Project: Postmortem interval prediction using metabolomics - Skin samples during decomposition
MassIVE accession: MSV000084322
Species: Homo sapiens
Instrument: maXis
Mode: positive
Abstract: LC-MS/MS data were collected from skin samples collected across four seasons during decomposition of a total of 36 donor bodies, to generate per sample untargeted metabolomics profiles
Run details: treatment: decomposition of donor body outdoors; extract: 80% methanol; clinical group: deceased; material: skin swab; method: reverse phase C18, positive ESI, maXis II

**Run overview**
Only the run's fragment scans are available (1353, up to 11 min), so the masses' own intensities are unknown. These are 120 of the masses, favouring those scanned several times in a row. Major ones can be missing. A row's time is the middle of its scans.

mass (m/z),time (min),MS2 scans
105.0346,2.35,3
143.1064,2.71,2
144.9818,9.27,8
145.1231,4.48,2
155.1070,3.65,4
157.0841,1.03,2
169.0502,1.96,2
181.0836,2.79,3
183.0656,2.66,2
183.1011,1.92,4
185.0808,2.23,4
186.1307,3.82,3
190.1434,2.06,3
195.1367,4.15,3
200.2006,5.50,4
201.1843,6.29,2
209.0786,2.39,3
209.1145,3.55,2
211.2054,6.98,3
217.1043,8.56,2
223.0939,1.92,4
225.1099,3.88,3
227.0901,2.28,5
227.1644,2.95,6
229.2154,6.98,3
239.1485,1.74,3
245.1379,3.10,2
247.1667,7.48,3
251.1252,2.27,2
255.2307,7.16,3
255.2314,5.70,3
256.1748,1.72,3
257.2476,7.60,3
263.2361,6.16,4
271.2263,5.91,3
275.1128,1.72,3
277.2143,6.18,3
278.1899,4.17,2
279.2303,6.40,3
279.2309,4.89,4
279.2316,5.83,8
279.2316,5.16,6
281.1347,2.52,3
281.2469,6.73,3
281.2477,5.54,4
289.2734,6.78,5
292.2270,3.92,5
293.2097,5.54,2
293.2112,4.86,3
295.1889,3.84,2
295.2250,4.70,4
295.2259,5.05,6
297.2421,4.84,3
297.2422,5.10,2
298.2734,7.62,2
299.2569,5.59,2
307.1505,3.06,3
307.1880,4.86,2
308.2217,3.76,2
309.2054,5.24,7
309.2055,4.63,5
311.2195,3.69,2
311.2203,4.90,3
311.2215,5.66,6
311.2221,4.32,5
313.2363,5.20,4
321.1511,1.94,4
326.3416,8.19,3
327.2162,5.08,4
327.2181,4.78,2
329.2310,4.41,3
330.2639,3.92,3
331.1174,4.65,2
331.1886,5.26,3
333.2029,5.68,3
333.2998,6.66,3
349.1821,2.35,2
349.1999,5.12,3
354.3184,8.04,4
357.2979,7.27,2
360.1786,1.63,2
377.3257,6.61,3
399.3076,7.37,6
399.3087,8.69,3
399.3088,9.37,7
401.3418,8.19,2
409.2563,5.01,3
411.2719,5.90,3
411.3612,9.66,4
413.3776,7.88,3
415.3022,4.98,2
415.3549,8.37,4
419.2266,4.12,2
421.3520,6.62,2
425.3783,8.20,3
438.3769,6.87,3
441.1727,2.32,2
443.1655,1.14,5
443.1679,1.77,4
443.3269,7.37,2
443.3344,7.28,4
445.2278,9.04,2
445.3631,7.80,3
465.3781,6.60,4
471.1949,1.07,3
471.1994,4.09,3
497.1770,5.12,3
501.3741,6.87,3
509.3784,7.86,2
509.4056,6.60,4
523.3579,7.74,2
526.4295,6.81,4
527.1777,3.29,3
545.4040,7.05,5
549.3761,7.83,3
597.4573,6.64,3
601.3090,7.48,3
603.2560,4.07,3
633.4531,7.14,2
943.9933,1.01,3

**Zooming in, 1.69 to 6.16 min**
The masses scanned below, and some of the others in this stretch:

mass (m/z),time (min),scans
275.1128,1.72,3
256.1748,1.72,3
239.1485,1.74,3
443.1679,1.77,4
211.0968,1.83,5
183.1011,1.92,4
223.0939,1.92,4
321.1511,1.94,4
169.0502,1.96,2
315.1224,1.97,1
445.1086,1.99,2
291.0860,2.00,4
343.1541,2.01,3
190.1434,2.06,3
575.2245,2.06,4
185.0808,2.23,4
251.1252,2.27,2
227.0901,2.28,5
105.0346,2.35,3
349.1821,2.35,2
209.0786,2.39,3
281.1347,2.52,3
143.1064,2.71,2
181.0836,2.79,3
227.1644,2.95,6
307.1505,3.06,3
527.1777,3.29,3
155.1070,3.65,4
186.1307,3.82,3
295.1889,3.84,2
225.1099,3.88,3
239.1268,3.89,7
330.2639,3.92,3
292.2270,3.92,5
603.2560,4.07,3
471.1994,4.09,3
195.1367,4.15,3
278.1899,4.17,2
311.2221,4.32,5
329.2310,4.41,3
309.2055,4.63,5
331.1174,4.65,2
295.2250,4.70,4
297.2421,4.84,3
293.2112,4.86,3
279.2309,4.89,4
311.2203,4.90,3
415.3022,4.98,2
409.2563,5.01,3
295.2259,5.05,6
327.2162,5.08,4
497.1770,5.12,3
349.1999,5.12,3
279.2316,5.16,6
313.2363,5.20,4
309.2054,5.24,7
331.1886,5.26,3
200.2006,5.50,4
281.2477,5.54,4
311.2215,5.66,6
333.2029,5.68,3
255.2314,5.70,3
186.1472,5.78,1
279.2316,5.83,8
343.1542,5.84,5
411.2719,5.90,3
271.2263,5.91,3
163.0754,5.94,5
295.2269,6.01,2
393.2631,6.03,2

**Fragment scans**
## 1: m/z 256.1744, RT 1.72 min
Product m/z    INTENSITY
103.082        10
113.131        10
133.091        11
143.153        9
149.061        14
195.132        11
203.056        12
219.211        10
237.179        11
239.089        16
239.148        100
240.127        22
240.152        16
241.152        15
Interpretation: Composition C10H26NO6+; not identified further. This scan alone may not settle the call.

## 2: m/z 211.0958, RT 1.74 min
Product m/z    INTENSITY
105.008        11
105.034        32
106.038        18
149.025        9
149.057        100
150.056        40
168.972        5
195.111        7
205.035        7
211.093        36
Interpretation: Best ion formula, uncertain: C11H15O4+. This scan alone may not settle the call. Some main peaks are unassigned, so the spectrum may be mixed.

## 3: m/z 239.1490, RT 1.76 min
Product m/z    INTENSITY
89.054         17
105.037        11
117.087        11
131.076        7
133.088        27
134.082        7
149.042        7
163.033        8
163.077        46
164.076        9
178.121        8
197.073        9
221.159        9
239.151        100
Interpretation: Best ion formula, uncertain: C10H23O6+. This scan alone may not settle the call.

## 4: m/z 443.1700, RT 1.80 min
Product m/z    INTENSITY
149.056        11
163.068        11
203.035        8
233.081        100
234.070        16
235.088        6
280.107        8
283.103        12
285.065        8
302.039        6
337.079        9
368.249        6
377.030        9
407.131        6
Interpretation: Composition C22H28NaO8+; not identified further. This scan alone may not settle the call. Estimated probability 0.91.
Peak formulas, by exact mass:
- m/z 149.056 C7H10NaO2+
- m/z 203.035 C11H7O4+
- m/z 233.081 C13H13O4+

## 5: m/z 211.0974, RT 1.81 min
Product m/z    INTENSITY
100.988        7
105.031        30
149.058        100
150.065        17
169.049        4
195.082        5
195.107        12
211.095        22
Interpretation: Composition C11H15O4+; not identified further. This scan alone may not settle the call. Some main peaks are unassigned, so the spectrum may be mixed.

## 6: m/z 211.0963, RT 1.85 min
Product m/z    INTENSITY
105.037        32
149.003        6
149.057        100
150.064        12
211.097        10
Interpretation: Composition C11H15O4+; not identified further. This scan alone may not settle the call. Some main peaks are unassigned, so the spectrum may be mixed.

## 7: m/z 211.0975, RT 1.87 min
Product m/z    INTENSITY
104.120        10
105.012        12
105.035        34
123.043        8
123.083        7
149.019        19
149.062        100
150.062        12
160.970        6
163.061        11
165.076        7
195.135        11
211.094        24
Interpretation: Composition C11H15O4+; not identified further. This scan alone may not settle the call. Some main peaks are unassigned, so the spectrum may be mixed.

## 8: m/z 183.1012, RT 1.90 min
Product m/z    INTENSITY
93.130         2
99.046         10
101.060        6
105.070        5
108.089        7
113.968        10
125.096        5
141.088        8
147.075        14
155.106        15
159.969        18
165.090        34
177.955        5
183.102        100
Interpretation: Best ion formula, uncertain: C10H15O3+. Estimated probability 0.74.
Possible structures for C10H14O3 [M+H]+ (probability):
- 9-oxatetracyclo[5.4.0.03,10.04,8]undecane-2,6-diol, OC1CC2C3OC4CC(C(O)C42)C13 0.04
- 4-ethyl-5-hydroxy-2,6-dimethylcyclohex-4-ene-1,3-dione, CCC1=C(O)C(C)C(=O)C(C)C1=O 0.04
- CC(C)C1CC2=C(OCCO2)C1=O 0.03
- not listed 0.89
Peak formulas, by exact mass:
- m/z 99.046 C5H7O2+ (loss of C5H8O)
- m/z 101.060 C5H9O2+ (loss of C5H6O)
- m/z 105.070 C8H9+ (loss of C2H6O3)
- m/z 125.096 C8H13O+ (loss of C2H2O2)
- m/z 155.106 C9H15O2+ (loss of CO)
- m/z 165.090 C10H13O2+ (loss of H2O)
- m/z 183.102 precursor

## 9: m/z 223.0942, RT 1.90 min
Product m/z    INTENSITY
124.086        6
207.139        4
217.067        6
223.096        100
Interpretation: Best ion formula, uncertain: C10H16NaO4+. This scan alone may not settle the call.

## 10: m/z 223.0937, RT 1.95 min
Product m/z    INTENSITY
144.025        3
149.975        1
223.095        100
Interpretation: Composition C10H16NaO4+; not identified further. Another ion of the same compound would help confirm this.

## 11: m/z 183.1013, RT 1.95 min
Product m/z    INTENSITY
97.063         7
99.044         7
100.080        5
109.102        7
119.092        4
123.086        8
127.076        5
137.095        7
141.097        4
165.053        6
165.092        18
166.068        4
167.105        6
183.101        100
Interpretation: Ion C10H15O3+, likely [M+H]+ of C10H14O3; structure open. Estimated probability 0.84.
Peak formulas, by exact mass:
- m/z 97.063 C6H9O+ (loss of C4H6O2)
- m/z 99.044 C5H7O2+ (loss of C5H8O)
- m/z 109.102 C8H13+ (loss of C2H2O3)
- m/z 127.076 C7H11O2+ (loss of C3H4O)
- m/z 137.095 C9H13O+ (loss of CH2O2)
- m/z 165.092 C10H13O2+ (loss of H2O)
- m/z 183.101 precursor

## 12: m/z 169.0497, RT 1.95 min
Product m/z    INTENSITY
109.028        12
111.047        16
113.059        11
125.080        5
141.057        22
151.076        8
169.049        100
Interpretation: Ion C8H9O4+, likely [M+H]+ of C8H8O4; structure open.

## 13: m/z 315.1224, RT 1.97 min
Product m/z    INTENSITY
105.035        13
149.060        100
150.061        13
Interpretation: Likely Diethylene glycol dibenzoate, O=C(OCCOCCOC(=O)c1ccccc1)c1ccccc1 (C18H18O5, [M+H]+). This scan alone may not settle the call. Estimated probability 0.71.
Possible structures for C18H18O5 [M+H]+ (probability):
- Diethylene glycol dibenzoate, O=C(OCCOCCOC(=O)c1ccccc1)c1ccccc1 0.71
- not listed 0.29
Peak formulas, by exact mass:
- m/z 105.035 C7H5O+ benzoyl
- m/z 149.060 C9H9O2+ (piece *CCOC(=O)c1ccccc1)

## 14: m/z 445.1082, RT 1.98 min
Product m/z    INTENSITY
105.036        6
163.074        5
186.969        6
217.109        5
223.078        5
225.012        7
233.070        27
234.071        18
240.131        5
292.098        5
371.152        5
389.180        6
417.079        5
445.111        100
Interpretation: Composition C20H22NaO10+; not identified further. Another ion of the same compound would help confirm this.

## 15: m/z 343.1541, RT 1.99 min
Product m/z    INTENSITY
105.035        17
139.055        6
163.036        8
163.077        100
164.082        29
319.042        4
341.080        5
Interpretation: Tentatively Di(propylene glycol) dibenzoate, CC(COCC(C)OC(=O)c1ccccc1)OC(=O)c1ccccc1 (C20H22O5, [M+H]+). Estimated probability 0.59. Likely class: Benzene and substituted derivatives.
Possible structures for C20H22O5 [M+H]+ (probability):
- Di(propylene glycol) dibenzoate, CC(COCC(C)OC(=O)c1ccccc1)OC(=O)c1ccccc1 0.59
- 2-(2-benzoyloxypropoxy)propyl benzoate, CC(COC(=O)c1ccccc1)OCC(C)OC(=O)c1ccccc1 0.11
- 3-(3-benzoyloxypropoxy)propyl benzoate, O=C(OCCCOCCCOC(=O)c1ccccc1)c1ccccc1 0.10
- 2-(1-benzoyloxypropan-2-yloxy)propyl benzoate, CC(COC(=O)c1ccccc1)OC(C)COC(=O)c1ccccc1 0.09
- not listed 0.11
Peak formulas, by exact mass:
- m/z 105.035 C7H5O+
- m/z 139.055 C11H7+
- m/z 163.077 C10H11O2+

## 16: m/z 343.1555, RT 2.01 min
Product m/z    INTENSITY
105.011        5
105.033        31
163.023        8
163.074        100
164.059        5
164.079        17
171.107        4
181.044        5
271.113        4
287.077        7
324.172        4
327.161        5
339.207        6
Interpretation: Composition C20H23O5+; not identified further. This scan alone may not settle the call. Some main peaks are unassigned, so the spectrum may be mixed.

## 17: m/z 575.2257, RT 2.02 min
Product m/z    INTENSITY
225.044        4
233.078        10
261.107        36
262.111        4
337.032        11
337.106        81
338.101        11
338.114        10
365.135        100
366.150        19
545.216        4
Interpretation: Ion C31H36NaO9+, likely [M+Na]+ of C31H36O9; structure open. This scan alone may not settle the call. Estimated probability 0.74.
Peak formulas, by exact mass:
- m/z 233.078 C11H14NaO4+
- m/z 545.216 C30H34NaO8+ (loss of CH2O)

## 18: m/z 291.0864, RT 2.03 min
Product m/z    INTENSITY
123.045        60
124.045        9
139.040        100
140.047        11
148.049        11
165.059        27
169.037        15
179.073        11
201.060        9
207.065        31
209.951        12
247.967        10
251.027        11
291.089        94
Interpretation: [M+H]+ of C15H14O6; a weak lead is epicatechin, Oc1cc(O)c2c(c1)OC(c1ccc(O)c(O)c1)C(O)C2 or something close to it. Estimated probability 0.52. Likely class: Flavonoids.
Possible structures for C15H14O6 [M+H]+ (probability):
- epicatechin, Oc1cc(O)c2c(c1)OC(c1ccc(O)c(O)c1)C(O)C2 0.32
- O=C1C=CC(C2Oc3cc(O)cc(O)c3CC2O)CC1=O 0.05
- not listed 0.63
Peak formulas, by exact mass:
- m/z 123.045 C7H7O2+
- m/z 139.040 C7H7O3+
- m/z 207.065 C11H11O4+ (loss of C4H4O2)
- m/z 291.089 precursor

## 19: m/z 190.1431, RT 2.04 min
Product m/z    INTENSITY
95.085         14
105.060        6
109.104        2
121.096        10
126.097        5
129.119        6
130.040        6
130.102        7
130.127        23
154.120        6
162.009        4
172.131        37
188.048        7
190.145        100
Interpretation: Composition C9H20NO3+; not identified further. This scan alone may not settle the call.

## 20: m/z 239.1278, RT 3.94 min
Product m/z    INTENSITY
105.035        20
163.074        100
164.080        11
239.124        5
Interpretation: Ion C13H19O4+, likely [M+H]+ of C13H18O4; structure open. Estimated probability 1.00. Likely class: Benzene and substituted derivatives.
Peak formulas, by exact mass:
- m/z 105.035 C7H5O+
- m/z 163.074 C10H11O2+ (loss of C3H8O2)

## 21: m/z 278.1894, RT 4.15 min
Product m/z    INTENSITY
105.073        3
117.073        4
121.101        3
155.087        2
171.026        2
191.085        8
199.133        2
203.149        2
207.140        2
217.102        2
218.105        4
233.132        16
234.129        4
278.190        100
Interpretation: Composition C20H24N+; not identified further. Estimated probability 0.98.
Peak formulas, by exact mass:
- m/z 121.101 C9H13+
- m/z 155.087 C12H11+
- m/z 191.085 C15H11+ (loss of C5H13N)
- m/z 233.132 C18H17+ (loss of C2H7N)
- m/z 234.129 C17H16N+ (loss of C3H8)
- m/z 278.190 precursor

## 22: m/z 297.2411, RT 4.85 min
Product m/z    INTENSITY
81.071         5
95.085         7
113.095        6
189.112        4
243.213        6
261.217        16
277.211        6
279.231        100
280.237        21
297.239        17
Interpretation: Composition C18H33O3+; not identified further. Estimated probability 0.99.
Peak formulas, by exact mass:
- m/z 81.071 C6H9+
- m/z 95.085 C7H11+
- m/z 113.095 C7H13O+
- m/z 243.213 C18H27+ (loss of 3 H2O)
- m/z 279.231 C18H31O2+ (loss of H2O)

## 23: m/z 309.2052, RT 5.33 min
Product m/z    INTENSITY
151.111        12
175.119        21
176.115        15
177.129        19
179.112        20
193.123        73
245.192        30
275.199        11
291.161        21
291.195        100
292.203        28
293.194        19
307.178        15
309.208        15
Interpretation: Composition C18H29O4+; not identified further. Estimated probability 0.96.
Peak formulas, by exact mass:
- m/z 151.111 C10H15O+
- m/z 177.129 C12H17O+
- m/z 193.123 C12H17O2+
- m/z 245.192 C17H25O+ (loss of CH2O2 + H2O)
- m/z 291.195 C18H27O3+ (loss of H2O)
- m/z 309.208 precursor

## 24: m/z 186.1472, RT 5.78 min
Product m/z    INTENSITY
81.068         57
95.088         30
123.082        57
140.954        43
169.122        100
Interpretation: Composition C10H20NO2+; not identified further. Estimated probability 0.90.
Peak formulas, by exact mass:
- m/z 123.082 C8H11O+
- m/z 169.122 C10H17O2+ (loss of NH3)

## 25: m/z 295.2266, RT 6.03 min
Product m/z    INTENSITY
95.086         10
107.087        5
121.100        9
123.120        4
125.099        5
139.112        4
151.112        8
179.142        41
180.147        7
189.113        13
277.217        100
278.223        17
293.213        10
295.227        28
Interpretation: Ion C18H31O3+, likely [M+H]+ of C18H30O3; structure open. Estimated probability 0.90. Likely class: Fatty Acyls.
Peak formulas, by exact mass:
- m/z 95.086 C7H11+
- m/z 107.087 C8H11+
- m/z 121.100 C9H13+
- m/z 139.112 C9H15O+
- m/z 151.112 C10H15O+
- m/z 179.142 C12H19O+
- m/z 277.217 C18H29O2+ (loss of H2O)
- m/z 295.227 precursor

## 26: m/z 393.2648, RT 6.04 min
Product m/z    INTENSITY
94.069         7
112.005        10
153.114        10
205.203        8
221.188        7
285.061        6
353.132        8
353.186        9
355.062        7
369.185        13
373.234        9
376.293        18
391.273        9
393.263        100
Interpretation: Best ion formula, uncertain: C21H38NaO5+. Another ion of the same compound would help confirm this.

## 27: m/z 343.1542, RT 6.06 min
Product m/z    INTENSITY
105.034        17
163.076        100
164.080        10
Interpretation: Tentatively Di(propylene glycol) dibenzoate, CC(COCC(C)OC(=O)c1ccccc1)OC(=O)c1ccccc1 (C20H22O5, [M+H]+). Estimated probability 0.61. Likely class: Benzene and substituted derivatives.
Possible structures for C20H22O5 [M+H]+ (probability):
- Di(propylene glycol) dibenzoate, CC(COCC(C)OC(=O)c1ccccc1)OC(=O)c1ccccc1 0.61
- 2-(2-benzoyloxypropoxy)propyl benzoate, CC(COC(=O)c1ccccc1)OCC(C)OC(=O)c1ccccc1 0.11
- 3-(3-benzoyloxypropoxy)propyl benzoate, O=C(OCCCOCCCOC(=O)c1ccccc1)c1ccccc1 0.10
- 2-(1-benzoyloxypropan-2-yloxy)propyl benzoate, CC(COC(=O)c1ccccc1)OC(C)COC(=O)c1ccccc1 0.09
- not listed 0.09
Peak formulas, by exact mass:
- m/z 105.034 C7H5O+
- m/z 163.076 C10H11O2+

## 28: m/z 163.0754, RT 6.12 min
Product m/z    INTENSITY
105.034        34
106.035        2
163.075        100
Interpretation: Composition C10H11O2+; not identified further. May be an in-source fragment. Estimated probability 1.00.
Peak formulas, by exact mass:
- m/z 105.034 C7H5O+ (loss of C3H6O)
- m/z 163.075 precursor

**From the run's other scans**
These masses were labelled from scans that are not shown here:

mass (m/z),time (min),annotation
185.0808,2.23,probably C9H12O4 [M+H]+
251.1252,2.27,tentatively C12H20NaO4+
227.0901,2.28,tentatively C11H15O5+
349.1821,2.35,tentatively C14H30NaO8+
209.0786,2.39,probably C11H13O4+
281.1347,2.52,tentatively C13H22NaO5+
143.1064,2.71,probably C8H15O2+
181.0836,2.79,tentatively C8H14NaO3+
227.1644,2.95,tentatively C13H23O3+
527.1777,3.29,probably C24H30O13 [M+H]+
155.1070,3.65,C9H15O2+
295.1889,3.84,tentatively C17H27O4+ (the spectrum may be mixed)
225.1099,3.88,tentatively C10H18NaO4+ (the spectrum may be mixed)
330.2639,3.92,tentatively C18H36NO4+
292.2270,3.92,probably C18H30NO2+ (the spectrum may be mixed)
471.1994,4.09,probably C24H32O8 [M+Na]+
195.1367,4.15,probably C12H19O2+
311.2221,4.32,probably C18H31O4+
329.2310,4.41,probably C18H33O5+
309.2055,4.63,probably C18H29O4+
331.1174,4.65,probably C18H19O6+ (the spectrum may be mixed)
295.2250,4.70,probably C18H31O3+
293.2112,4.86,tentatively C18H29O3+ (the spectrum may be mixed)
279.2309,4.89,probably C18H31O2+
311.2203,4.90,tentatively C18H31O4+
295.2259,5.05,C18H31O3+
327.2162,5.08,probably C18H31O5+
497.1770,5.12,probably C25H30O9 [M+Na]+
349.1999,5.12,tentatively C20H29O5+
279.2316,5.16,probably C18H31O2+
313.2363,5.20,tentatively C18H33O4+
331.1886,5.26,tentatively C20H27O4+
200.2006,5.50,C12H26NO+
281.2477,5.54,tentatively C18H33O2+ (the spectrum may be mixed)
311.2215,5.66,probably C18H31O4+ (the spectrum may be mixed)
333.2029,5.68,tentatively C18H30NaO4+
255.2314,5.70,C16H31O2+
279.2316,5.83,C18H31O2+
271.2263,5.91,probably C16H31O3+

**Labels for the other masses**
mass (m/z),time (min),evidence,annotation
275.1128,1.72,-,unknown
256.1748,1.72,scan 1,probably C10H26NO6+
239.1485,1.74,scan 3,tentatively C10H23O6+
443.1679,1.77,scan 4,probably C22H28NaO8+
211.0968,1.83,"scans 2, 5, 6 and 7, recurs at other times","tentatively C11H15O4+ (the spectrum may be mixed) (perhaps background, or a peak's tail)"
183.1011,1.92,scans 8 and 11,probably C10H14O3 [M+H]+
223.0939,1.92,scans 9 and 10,tentatively C10H16NaO4+
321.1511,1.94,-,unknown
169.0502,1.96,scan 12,probably C8H8O4 [M+H]+
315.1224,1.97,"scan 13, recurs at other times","likely Diethylene glycol dibenzoate, C18H18O5 [M+H]+, usually a lab contaminant (perhaps background, or a peak's tail)"
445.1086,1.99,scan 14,probably C20H22NaO10+
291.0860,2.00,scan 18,"tentatively epicatechin or an isomer, C15H14O6 [M+H]+"
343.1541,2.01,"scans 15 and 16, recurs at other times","tentatively Di(propylene glycol) dibenzoate, C20H22O5 [M+H]+, usually a lab contaminant (perhaps background, or a peak's tail)"
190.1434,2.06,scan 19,probably C9H20NO3+
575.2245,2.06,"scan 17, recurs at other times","probably C31H36O9 [M+Na]+ (perhaps background, or a peak's tail)"
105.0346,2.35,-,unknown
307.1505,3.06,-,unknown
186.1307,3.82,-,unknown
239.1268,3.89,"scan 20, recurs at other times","probably C13H18O4 [M+H]+ (perhaps background, or a peak's tail)"
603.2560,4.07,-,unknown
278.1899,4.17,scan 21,C20H24N+
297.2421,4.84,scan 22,C18H33O3+
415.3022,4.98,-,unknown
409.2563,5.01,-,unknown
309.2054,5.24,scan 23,C18H29O4+
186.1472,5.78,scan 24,C10H20NO2+
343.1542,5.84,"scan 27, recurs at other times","tentatively Di(propylene glycol) dibenzoate, C20H22O5 [M+H]+, usually a lab contaminant (perhaps background, or a peak's tail)"
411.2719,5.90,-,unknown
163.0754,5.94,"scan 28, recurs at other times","C10H11O2+ (perhaps background, or a peak's tail)"
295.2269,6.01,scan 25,probably C18H30O3 [M+H]+
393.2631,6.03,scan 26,tentatively C21H38NaO5+